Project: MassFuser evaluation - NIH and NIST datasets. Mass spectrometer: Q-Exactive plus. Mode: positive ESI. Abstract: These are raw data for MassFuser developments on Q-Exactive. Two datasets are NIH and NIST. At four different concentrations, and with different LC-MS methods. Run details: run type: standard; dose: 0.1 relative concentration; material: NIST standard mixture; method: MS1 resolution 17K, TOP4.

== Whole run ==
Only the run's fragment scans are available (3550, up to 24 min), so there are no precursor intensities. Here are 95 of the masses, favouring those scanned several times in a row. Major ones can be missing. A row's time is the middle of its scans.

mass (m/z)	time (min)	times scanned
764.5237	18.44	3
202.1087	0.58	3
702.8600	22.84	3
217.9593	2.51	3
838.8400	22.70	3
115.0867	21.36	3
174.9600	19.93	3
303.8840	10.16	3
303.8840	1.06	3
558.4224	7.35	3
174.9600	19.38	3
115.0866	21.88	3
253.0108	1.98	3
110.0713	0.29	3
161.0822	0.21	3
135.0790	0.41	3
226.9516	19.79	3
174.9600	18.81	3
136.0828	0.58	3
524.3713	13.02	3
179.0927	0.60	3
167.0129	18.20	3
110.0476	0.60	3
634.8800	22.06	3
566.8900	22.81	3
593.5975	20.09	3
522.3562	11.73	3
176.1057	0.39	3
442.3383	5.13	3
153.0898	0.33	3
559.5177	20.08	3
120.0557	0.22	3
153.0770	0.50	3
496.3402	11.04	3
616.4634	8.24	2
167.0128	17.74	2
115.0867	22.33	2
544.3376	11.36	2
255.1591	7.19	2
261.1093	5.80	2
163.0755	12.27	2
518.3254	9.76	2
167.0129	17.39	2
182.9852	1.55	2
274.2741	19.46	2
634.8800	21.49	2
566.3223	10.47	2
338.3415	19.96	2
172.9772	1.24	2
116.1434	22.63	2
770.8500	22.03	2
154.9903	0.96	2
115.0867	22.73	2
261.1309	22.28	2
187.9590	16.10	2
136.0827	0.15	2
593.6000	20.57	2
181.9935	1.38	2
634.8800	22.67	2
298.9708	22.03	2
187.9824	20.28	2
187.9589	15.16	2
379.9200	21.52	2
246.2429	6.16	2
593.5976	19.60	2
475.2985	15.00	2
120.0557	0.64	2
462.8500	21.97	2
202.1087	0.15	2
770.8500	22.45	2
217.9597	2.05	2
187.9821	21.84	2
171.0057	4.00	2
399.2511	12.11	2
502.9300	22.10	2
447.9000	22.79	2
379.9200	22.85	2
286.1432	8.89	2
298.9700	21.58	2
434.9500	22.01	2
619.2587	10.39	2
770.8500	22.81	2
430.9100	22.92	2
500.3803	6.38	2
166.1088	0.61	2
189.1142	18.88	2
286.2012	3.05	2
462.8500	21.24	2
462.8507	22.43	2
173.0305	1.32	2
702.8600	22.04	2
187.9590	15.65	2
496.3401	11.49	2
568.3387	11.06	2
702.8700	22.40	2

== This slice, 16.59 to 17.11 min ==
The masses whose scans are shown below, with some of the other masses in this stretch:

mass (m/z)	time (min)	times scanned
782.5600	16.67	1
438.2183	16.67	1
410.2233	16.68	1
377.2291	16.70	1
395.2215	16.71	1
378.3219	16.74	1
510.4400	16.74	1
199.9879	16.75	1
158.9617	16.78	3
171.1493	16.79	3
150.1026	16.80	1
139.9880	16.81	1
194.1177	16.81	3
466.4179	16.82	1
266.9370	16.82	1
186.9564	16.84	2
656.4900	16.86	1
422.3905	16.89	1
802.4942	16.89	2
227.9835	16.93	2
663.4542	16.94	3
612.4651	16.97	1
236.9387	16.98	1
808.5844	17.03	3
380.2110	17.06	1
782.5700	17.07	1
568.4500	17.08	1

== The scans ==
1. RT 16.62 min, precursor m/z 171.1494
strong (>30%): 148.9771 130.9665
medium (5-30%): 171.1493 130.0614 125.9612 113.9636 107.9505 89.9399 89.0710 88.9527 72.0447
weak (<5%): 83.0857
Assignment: Best ion formula, uncertain: C9H19N2O+. Some main peaks are unassigned, so the spectrum may be mixed.

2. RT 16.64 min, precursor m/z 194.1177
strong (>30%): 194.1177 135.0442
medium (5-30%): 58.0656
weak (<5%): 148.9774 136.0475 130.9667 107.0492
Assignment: [M]+ of C11H16NO2; best candidate, uncertain: (4-carboxyphenyl)methyl-trimethylazanium, C[N+](C)(C)Cc1ccc(C(=O)O)cc1. Confidence 0.57.
Annotated peaks:
m/z 58.0656 C3H8N+
m/z 107.0492 C7H7O+ (loss of C4H9NO)
m/z 135.0442 C8H7O2+ (loss of C3H9N)
m/z 194.1177 precursor
Candidates for C11H16NO2 [M]+, with the chance of each:
(4-carboxyphenyl)methyl-trimethylazanium, C[N+](C)(C)Cc1ccc(C(=O)O)cc1 0.57
(3-carboxyphenyl)methyl-trimethylazanium, C[N+](C)(C)Cc1cccc(C(=O)O)c1 0.06
none of these 0.37

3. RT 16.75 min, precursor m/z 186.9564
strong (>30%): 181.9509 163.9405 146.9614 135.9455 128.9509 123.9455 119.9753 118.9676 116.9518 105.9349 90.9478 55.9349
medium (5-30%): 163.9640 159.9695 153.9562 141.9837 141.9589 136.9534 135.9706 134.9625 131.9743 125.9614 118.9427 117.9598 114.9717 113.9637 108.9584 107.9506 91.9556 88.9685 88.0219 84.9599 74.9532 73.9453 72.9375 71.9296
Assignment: Reads as inorganic or metal-containing ion. Confidence 0.80.

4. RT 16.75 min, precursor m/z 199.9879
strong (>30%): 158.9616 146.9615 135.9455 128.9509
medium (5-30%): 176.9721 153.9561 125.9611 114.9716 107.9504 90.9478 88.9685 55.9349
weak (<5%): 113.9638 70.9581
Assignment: Reads as inorganic or metal-containing ion. Confidence 0.80.

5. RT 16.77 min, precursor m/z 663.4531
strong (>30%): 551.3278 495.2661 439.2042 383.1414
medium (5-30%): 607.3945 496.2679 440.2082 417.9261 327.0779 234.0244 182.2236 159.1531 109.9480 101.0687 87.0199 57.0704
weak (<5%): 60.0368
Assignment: [M+H]+ of C42H63O4P, probably Tris(2,4-di-tert-butylphenyl)phosphate, CC(C)(C)c1ccc(OP(=O)(Oc2ccc(C(C)(C)C)cc2C(C)(C)C)Oc2ccc(C(C)(C)C)cc2C(C)(C)C)c(C(C)(C)C)c1. Confidence 0.80. Class: Organic phosphoric acids and derivatives.
Annotated peaks:
m/z 57.0704 C4H9+ (piece *C(C)(C)C)
m/z 327.0779 C18H16O4P+
m/z 383.1414 C22H24O4P+
m/z 439.2042 C26H32O4P+
m/z 495.2661 C30H40O4P+
m/z 551.3278 C34H48O4P+
Candidates for C42H63O4P [M+H]+, with the chance of each:
Tris(2,4-di-tert-butylphenyl)phosphate, CC(C)(C)c1ccc(OP(=O)(Oc2ccc(C(C)(C)C)cc2C(C)(C)C)Oc2ccc(C(C)(C)C)cc2C(C)(C)C)c(C(C)(C)C)c1 0.80
none of these 0.20

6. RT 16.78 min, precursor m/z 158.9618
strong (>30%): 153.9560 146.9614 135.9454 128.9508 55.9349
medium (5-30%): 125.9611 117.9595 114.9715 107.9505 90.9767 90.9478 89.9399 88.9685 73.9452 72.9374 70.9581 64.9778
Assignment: Reads as salt cluster ion. Confidence 0.80.

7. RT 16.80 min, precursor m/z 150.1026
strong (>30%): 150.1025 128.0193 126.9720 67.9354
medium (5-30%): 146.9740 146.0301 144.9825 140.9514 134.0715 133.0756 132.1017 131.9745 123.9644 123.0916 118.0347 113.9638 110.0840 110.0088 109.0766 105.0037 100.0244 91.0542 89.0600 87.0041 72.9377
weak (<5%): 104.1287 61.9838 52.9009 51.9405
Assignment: Best ion formula, uncertain: C8H12N3+.

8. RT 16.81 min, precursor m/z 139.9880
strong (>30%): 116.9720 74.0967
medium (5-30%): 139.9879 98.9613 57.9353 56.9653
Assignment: Reads as inorganic or metal-containing ion. Confidence 0.80.

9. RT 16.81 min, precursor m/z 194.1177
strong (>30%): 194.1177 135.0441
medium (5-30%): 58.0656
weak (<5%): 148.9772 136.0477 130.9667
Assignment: [M]+ of C11H16NO2; best candidate, uncertain: (4-carboxyphenyl)methyl-trimethylazanium, C[N+](C)(C)Cc1ccc(C(=O)O)cc1. Confidence 0.57.
Annotated peaks:
m/z 58.0656 C3H8N+
m/z 135.0441 C8H7O2+ (loss of C3H9N)
m/z 194.1177 precursor
Candidates for C11H16NO2 [M]+, with the chance of each:
(4-carboxyphenyl)methyl-trimethylazanium, C[N+](C)(C)Cc1ccc(C(=O)O)cc1 0.57
(3-carboxyphenyl)methyl-trimethylazanium, C[N+](C)(C)Cc1cccc(C(=O)O)c1 0.06
none of these 0.37

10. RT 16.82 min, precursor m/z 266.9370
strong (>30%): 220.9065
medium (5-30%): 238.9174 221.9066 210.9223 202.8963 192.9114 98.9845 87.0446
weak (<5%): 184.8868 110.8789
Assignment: Reads as inorganic or metal-containing ion. Confidence 0.80.

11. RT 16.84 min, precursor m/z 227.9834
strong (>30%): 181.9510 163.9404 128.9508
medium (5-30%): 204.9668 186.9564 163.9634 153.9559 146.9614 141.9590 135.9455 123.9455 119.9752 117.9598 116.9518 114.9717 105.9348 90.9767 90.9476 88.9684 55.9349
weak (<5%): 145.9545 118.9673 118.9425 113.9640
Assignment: Reads as inorganic or metal-containing ion. Confidence 0.80.

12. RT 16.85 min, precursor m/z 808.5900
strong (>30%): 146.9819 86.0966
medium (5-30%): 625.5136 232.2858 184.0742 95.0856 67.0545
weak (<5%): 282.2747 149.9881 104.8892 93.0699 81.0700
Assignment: No confident formula. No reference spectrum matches.

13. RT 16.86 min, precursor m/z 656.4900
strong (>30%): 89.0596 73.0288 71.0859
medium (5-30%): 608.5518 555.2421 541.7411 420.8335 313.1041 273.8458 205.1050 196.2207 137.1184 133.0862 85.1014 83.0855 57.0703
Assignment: Candidate ion formulas, none certain: C40H66NO6+, score 0.55; C37H70NO6S+, score 0.17. If C40H66NO6+: fragment formulas: 85.1014 C6H13+, 83.0855 C6H11+, 73.0288 C3H5O2+, 71.0859 C5H11+, 57.0703 C4H9+. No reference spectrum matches.

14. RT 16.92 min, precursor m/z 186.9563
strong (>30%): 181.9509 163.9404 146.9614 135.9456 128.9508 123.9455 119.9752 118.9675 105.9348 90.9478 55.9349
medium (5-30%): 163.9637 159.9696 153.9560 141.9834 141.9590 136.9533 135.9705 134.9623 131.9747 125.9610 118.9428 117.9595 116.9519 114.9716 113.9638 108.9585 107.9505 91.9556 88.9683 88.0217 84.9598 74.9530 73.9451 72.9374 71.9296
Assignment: Reads as inorganic or metal-containing ion. Confidence 0.80.

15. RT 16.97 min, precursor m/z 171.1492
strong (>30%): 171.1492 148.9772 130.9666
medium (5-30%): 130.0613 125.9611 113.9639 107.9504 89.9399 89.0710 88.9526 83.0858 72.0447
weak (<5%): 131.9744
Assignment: Best ion formula, uncertain: C9H19N2O+. Some main peaks are unassigned, so the spectrum may be mixed.

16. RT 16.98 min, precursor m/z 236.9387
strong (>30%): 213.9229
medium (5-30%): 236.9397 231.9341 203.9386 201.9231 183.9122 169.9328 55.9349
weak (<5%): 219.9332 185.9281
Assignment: Reads as inorganic or metal-containing ion. Confidence 0.80.

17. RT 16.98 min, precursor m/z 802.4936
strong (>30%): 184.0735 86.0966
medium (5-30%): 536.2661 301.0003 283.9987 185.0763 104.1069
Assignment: No confident formula. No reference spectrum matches.

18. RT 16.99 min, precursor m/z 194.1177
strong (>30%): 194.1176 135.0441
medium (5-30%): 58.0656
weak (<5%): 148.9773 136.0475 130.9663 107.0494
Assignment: [M]+ of C11H16NO2; best candidate, uncertain: (4-carboxyphenyl)methyl-trimethylazanium, C[N+](C)(C)Cc1ccc(C(=O)O)cc1. Confidence 0.57.
Annotated peaks:
m/z 58.0656 C3H8N+
m/z 107.0494 C7H7O+ (loss of C4H9NO)
m/z 135.0441 C8H7O2+ (loss of C3H9N)
m/z 194.1176 precursor
Candidates for C11H16NO2 [M]+, with the chance of each:
(4-carboxyphenyl)methyl-trimethylazanium, C[N+](C)(C)Cc1ccc(C(=O)O)cc1 0.57
(3-carboxyphenyl)methyl-trimethylazanium, C[N+](C)(C)Cc1cccc(C(=O)O)c1 0.06
none of these 0.37

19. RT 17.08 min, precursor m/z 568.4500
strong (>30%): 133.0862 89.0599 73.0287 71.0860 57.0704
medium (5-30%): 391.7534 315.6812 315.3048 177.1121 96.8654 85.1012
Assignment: No confident formula. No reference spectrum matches.

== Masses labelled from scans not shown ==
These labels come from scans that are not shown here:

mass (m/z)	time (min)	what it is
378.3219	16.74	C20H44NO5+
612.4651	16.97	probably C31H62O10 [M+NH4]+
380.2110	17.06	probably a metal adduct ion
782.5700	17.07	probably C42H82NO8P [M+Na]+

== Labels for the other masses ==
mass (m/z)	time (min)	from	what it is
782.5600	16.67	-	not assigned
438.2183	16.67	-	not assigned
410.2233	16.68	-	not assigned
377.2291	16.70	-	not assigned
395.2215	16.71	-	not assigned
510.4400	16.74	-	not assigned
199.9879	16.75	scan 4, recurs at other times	probably an inorganic or metal-containing ion (perhaps background, or a peak's tail)
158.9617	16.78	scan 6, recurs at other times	probably a salt cluster ion (perhaps background, or a peak's tail)
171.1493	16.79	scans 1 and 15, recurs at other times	tentatively C9H19N2O+ (the spectrum may be mixed) (perhaps background, or a peak's tail)
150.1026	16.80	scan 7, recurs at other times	tentatively C8H12N3+ (perhaps background, or a peak's tail)
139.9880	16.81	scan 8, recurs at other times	probably an inorganic or metal-containing ion (perhaps background, or a peak's tail)
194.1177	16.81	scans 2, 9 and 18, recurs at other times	tentatively (4-carboxyphenyl)methyl-trimethylazanium, C11H16NO2 [M]+, usually a lab contaminant (perhaps background, or a peak's tail)
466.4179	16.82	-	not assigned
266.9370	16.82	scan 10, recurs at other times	probably an inorganic or metal-containing ion (perhaps background, or a peak's tail)
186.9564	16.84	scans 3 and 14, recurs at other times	probably an inorganic or metal-containing ion (perhaps background, or a peak's tail)
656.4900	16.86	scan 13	not assigned
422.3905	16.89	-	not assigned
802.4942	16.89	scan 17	not assigned
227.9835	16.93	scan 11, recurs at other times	probably an inorganic or metal-containing ion (perhaps background, or a peak's tail)
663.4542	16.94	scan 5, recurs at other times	likely Tris(2,4-di-tert-butylphenyl)phosphate, C42H63O4P [M+H]+, usually a lab contaminant (perhaps background, or a peak's tail)
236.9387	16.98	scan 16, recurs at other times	probably an inorganic or metal-containing ion (perhaps background, or a peak's tail)
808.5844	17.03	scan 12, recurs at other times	not assigned (perhaps background, or a peak's tail)
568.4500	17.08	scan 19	not assigned